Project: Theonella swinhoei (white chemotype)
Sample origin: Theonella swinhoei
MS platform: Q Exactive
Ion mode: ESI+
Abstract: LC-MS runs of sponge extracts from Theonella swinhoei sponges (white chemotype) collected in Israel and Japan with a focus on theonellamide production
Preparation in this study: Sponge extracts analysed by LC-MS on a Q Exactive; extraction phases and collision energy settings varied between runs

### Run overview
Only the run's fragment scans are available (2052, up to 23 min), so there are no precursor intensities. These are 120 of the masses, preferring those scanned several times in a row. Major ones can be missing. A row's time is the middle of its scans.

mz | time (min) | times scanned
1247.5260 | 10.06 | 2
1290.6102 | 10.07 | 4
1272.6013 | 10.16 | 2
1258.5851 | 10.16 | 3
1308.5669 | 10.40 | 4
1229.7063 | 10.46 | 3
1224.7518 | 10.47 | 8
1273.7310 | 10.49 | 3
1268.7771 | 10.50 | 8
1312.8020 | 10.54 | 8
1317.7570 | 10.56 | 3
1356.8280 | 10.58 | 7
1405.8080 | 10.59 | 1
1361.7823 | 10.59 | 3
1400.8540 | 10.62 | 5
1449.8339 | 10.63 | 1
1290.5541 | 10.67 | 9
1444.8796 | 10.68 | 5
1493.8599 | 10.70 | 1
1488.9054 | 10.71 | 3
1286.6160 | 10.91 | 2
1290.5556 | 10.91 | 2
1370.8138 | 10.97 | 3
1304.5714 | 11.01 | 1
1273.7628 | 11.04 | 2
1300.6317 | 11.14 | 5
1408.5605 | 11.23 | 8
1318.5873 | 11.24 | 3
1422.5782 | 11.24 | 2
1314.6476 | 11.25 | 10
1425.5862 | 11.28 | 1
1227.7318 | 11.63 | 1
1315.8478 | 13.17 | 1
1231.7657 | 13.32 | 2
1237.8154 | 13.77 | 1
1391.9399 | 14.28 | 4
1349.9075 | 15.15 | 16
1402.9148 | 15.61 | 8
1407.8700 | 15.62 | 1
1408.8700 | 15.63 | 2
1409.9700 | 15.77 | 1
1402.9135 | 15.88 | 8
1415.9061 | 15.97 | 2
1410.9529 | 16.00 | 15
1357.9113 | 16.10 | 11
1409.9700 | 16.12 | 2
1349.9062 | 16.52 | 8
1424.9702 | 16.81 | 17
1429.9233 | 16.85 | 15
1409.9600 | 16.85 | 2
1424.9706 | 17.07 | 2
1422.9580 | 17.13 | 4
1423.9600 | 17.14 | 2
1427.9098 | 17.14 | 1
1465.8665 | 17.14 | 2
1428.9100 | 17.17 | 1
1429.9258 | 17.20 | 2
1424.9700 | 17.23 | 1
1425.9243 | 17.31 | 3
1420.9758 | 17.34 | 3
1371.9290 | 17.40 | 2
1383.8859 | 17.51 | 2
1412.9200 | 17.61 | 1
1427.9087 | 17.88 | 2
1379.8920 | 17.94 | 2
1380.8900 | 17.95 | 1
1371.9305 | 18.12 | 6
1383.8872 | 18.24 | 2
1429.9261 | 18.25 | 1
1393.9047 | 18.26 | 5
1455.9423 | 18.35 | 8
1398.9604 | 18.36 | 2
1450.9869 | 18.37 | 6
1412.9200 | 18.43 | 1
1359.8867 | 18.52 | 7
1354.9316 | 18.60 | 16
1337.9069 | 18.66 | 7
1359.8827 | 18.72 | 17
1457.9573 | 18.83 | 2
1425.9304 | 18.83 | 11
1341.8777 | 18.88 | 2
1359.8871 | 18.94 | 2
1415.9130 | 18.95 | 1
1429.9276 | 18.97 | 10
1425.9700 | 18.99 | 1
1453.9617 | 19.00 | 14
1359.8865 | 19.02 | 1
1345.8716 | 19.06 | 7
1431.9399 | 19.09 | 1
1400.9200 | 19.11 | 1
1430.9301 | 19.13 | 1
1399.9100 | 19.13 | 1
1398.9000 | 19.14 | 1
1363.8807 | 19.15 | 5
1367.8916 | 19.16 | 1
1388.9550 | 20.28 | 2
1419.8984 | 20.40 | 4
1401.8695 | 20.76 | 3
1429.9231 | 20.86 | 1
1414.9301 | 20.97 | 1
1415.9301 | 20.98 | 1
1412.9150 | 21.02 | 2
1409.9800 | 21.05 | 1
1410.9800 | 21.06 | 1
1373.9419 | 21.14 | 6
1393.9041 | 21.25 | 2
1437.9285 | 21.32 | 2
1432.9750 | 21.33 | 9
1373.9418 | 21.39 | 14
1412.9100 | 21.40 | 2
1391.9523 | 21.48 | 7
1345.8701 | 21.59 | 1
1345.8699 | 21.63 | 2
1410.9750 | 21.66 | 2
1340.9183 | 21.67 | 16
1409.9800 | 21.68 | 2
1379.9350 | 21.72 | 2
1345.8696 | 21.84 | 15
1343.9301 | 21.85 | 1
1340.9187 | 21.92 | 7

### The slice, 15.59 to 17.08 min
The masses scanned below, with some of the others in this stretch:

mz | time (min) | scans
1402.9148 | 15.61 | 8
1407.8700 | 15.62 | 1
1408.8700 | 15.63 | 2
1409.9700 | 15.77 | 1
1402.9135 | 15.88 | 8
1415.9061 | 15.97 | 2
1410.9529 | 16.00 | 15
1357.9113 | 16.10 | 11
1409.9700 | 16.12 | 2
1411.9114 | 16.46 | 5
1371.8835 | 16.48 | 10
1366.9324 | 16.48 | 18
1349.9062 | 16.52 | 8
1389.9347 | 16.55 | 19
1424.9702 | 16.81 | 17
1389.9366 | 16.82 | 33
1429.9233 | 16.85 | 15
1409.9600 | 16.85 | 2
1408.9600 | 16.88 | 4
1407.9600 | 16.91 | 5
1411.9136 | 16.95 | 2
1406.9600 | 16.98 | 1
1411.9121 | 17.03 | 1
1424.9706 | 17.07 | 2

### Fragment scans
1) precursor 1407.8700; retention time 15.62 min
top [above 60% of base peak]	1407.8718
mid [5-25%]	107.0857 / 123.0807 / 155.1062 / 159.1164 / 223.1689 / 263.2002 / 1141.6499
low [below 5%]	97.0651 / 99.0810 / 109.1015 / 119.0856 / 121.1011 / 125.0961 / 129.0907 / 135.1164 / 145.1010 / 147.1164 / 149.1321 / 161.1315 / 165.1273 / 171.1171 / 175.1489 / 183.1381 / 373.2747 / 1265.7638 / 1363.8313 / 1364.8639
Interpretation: Low-mass fragments fit 171.1171 C13H15+, 109.1015 C8H13+, 107.0857 C8H11+, 99.0810 C6H11O+, 97.0651 C6H9O+. Formula: undetermined. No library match.

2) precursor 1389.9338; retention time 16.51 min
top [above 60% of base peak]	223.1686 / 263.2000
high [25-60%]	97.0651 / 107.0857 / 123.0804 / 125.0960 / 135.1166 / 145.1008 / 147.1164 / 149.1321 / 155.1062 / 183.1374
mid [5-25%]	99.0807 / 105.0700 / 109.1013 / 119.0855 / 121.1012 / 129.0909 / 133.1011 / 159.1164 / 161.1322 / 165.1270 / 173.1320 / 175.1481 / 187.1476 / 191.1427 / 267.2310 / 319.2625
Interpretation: Tentative composition C78H133O20+. Another ion of the same compound would help confirm this.

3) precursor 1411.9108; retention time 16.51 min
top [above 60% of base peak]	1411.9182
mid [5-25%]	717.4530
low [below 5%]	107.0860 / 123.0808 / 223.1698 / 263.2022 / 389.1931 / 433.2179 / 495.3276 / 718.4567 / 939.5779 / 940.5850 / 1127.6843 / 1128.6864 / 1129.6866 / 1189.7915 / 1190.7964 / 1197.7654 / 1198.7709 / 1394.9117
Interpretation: Peaks explained: 1189.7915 C63H113O20+, 495.3276 C35H43O2+, 433.2179 C31H29O2+, 389.1931 C29H25O+, 107.0860 C8H11+. Tentative composition C78H132NaO20+.

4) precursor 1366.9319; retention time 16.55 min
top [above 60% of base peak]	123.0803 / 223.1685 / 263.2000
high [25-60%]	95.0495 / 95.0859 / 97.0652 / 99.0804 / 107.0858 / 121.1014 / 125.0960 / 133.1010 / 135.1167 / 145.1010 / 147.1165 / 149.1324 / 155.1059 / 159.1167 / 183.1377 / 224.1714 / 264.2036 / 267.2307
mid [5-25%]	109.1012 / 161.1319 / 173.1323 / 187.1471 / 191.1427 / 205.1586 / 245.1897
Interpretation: Low-mass fragments fit 109.1012 C8H13+, 107.0858 C8H11+, 97.0652 C6H9O+, 95.0859 C7H11+, 95.0495 C6H7O+. Formula: undetermined. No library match.

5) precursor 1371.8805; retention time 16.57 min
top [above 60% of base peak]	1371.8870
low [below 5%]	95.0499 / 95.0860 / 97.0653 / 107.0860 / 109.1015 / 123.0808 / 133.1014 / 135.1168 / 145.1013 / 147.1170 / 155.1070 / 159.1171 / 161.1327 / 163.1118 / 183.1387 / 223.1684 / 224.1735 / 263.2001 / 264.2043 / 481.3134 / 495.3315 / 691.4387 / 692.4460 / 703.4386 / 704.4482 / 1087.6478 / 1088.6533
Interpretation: Low-mass fragments fit 109.1015 C8H13+, 107.0860 C8H11+, 97.0653 C6H9O+, 95.0860 C7H11+, 95.0499 C6H7O+. Formula: undetermined. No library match.

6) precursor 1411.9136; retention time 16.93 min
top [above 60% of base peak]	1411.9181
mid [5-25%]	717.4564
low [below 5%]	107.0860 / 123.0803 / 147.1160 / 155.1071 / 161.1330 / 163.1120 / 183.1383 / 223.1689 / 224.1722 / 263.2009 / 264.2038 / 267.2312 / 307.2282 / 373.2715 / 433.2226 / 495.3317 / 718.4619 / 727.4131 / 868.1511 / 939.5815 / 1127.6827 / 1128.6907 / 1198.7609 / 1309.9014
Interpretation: Fragment formulas: 1309.9014 C76H125O17+, 939.5815 C52H84NaO13+, 373.2715 C22H38NaO3+, 307.2282 C19H31O3+, 107.0860 C8H11+. Tentative composition C78H132NaO20+.

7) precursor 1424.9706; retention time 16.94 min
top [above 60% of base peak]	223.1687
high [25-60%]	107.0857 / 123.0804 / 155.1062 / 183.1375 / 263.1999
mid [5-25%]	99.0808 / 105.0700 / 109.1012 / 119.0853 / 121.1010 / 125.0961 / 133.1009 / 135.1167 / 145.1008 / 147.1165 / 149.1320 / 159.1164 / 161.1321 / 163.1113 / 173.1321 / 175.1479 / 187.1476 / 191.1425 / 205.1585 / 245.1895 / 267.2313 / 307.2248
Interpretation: Low-mass fragments fit 119.0853 C9H11+, 109.1012 C8H13+, 107.0857 C8H11+, 105.0700 C8H9+, 99.0808 C6H11O+. Formula: undetermined. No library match.

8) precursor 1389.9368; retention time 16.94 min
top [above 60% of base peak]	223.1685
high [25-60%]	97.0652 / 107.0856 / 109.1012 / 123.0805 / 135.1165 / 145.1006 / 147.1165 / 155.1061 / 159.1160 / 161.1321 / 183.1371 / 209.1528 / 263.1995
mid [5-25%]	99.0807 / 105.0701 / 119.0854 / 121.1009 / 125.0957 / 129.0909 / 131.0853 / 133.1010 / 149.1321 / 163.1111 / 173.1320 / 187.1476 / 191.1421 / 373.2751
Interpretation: Tentative composition C78H133O20+. This scan alone may not settle the call.

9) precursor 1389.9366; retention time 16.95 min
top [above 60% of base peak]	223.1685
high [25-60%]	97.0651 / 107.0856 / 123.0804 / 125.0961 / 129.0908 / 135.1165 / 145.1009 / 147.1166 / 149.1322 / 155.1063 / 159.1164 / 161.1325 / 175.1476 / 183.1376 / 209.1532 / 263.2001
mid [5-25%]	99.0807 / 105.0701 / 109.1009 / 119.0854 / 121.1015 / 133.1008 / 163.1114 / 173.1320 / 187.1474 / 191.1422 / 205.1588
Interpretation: Fragment formulas: 119.0854 C9H11+, 109.1009 C8H13+, 107.0856 C8H11+, 105.0701 C8H9+, 99.0807 C6H11O+, 97.0651 C6H9O+. Tentative composition C78H133O20+.

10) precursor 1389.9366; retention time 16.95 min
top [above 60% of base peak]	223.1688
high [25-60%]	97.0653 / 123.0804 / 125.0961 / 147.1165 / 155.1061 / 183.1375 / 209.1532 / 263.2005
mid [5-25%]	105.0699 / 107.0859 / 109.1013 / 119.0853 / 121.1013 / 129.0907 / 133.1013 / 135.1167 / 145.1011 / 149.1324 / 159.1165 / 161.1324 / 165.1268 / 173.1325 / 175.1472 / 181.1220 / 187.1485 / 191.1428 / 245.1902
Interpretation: Fragment formulas: 119.0853 C9H11+, 109.1013 C8H13+, 107.0859 C8H11+, 105.0699 C8H9+, 97.0653 C6H9O+. Tentative composition C78H133O20+.

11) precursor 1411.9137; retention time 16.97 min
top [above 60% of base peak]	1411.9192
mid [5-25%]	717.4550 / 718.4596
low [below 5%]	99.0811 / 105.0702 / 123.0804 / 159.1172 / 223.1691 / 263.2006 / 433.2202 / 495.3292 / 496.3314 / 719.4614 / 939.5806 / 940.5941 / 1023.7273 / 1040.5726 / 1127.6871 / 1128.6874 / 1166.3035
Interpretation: Tentative composition C78H132NaO20+. This scan alone may not settle the call.

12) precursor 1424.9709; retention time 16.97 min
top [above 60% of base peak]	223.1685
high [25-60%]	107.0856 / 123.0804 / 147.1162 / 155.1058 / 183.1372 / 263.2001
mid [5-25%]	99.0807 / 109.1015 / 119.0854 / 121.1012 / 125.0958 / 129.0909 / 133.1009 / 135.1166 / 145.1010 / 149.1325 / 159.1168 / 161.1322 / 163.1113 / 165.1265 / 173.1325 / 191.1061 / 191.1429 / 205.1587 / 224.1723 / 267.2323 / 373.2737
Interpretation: Low-mass fragments fit 119.0854 C9H11+, 109.1015 C8H13+, 107.0856 C8H11+, 99.0807 C6H11O+. Formula: undetermined. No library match.

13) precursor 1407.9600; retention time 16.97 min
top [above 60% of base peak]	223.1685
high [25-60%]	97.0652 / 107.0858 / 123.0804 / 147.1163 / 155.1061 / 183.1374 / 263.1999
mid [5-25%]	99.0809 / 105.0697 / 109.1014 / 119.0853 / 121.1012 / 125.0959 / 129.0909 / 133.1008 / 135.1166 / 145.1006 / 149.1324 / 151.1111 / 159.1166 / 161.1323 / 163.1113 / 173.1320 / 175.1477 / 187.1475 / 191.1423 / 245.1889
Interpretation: Low-mass fragments fit 119.0853 C9H11+, 109.1014 C8H13+, 107.0858 C8H11+, 105.0697 C8H9+, 97.0652 C6H9O+. Formula: undetermined. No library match.

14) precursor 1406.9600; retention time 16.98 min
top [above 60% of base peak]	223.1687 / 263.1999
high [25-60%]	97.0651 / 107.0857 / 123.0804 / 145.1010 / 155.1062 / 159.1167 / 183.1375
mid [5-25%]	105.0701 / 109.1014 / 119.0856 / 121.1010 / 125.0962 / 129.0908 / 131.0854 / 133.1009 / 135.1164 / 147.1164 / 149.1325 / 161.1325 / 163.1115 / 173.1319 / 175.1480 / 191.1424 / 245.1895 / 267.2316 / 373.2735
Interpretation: Assigned product ions: 109.1014 C8H13+, 107.0857 C8H11+, 97.0651 C6H9O+. Tentative composition C78H136NO20+.

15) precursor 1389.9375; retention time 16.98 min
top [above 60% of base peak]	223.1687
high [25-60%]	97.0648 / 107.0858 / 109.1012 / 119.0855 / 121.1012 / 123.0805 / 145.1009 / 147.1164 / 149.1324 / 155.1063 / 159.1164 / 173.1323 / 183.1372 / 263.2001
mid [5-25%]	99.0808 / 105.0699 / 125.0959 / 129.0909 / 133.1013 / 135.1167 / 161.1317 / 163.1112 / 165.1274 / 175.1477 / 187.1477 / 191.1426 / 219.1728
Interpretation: Assigned product ions: 119.0855 C9H11+, 107.0858 C8H11+. Tentative composition C78H133O20+.

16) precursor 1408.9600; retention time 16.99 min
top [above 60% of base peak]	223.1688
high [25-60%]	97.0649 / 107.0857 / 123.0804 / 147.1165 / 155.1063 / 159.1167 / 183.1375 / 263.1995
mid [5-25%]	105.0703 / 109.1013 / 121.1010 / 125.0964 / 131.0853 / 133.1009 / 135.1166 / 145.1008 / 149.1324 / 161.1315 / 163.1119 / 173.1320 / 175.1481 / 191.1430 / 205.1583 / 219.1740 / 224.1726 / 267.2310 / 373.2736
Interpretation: Low-mass fragments fit 109.1013 C8H13+, 107.0857 C8H11+, 105.0703 C8H9+. Formula: undetermined. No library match.

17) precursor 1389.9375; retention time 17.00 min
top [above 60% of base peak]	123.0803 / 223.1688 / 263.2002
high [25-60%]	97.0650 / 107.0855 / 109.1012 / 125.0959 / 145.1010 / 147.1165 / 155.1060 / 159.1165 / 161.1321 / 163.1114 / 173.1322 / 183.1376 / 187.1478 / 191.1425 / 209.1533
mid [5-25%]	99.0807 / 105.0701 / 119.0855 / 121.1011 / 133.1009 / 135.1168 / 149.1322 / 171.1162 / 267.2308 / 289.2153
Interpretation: Tentative composition C78H133O20+. This scan alone may not settle the call.

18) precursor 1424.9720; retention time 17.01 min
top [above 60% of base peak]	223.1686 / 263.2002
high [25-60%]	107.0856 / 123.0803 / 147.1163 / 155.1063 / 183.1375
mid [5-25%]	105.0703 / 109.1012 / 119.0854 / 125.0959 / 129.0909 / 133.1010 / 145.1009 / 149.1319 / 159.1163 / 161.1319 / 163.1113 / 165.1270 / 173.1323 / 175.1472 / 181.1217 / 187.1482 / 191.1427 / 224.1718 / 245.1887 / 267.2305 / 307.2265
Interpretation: Low-mass fragments fit 119.0854 C9H11+, 109.1012 C8H13+, 107.0856 C8H11+, 105.0703 C8H9+. Formula: undetermined. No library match.

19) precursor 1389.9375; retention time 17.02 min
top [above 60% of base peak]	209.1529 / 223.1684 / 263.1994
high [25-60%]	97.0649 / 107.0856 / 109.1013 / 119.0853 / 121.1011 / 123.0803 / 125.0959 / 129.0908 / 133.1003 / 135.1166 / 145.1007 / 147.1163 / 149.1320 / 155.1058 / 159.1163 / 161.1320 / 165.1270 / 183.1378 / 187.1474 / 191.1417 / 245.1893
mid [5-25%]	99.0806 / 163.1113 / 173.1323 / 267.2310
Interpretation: Peaks explained: 119.0853 C9H11+, 107.0856 C8H11+, 97.0649 C6H9O+. Tentative composition C78H133O20+.

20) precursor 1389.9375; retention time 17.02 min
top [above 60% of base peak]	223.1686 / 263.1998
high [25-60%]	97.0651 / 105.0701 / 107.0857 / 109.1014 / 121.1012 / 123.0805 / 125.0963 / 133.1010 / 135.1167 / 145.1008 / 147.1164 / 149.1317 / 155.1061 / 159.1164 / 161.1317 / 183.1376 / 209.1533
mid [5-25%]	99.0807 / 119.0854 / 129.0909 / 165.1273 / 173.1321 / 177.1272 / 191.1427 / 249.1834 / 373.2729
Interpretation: Tentative composition C78H133O20+.

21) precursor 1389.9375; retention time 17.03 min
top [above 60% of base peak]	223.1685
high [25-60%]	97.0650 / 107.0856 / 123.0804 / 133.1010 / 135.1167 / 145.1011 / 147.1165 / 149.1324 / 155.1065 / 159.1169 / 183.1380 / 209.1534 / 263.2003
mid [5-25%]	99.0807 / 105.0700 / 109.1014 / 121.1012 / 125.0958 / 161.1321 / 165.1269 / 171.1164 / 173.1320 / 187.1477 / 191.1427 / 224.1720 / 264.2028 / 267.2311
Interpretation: Tentative composition C78H133O20+.

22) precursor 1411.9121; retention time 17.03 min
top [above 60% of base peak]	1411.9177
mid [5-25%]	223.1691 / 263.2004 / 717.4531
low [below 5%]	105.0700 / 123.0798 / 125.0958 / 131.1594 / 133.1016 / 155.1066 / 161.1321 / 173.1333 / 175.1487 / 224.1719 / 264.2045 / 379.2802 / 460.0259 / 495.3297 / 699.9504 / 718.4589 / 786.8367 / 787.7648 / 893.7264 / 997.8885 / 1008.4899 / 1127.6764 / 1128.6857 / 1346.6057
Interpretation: Tentative composition C78H132NaO20+. Another ion of the same compound would help confirm this.

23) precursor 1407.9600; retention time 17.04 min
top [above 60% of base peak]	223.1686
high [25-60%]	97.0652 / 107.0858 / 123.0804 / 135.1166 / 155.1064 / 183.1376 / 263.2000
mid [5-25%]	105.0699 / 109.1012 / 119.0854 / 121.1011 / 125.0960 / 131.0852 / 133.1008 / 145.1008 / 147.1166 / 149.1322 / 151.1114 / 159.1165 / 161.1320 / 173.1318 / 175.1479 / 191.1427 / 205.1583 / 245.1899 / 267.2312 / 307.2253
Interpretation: Low-mass fragments fit 119.0854 C9H11+, 109.1012 C8H13+, 107.0858 C8H11+, 105.0699 C8H9+, 97.0652 C6H9O+. Formula: undetermined. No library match.

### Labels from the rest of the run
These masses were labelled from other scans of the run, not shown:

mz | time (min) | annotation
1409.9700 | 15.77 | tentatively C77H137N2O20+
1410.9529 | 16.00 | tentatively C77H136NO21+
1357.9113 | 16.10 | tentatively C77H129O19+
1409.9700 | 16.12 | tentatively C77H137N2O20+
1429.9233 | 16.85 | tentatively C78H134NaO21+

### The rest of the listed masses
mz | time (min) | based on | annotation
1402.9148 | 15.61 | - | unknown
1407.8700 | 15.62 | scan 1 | unknown
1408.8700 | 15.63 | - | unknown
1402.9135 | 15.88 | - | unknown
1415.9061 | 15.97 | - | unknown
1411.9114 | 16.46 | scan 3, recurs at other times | tentatively C78H132NaO20+ (perhaps background, or a peak's tail)
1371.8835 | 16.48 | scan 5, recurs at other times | unknown (perhaps background, or a peak's tail)
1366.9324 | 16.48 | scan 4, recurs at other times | unknown (perhaps background, or a peak's tail)
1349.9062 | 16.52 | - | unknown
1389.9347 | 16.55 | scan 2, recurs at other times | tentatively C78H133O20+ (perhaps background, or a peak's tail)
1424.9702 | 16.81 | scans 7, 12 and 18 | unknown
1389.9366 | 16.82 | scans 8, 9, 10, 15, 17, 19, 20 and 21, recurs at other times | tentatively C78H133O20+ (perhaps background, or a peak's tail)
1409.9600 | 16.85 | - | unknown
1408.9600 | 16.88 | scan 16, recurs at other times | unknown (perhaps background, or a peak's tail)
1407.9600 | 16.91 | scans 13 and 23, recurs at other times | unknown (perhaps background, or a peak's tail)
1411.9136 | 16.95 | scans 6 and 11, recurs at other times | tentatively C78H132NaO20+ (perhaps background, or a peak's tail)
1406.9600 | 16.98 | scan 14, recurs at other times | tentatively C78H136NO20+ (perhaps background, or a peak's tail)
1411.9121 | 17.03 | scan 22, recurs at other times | tentatively C78H132NaO20+ (perhaps background, or a peak's tail)
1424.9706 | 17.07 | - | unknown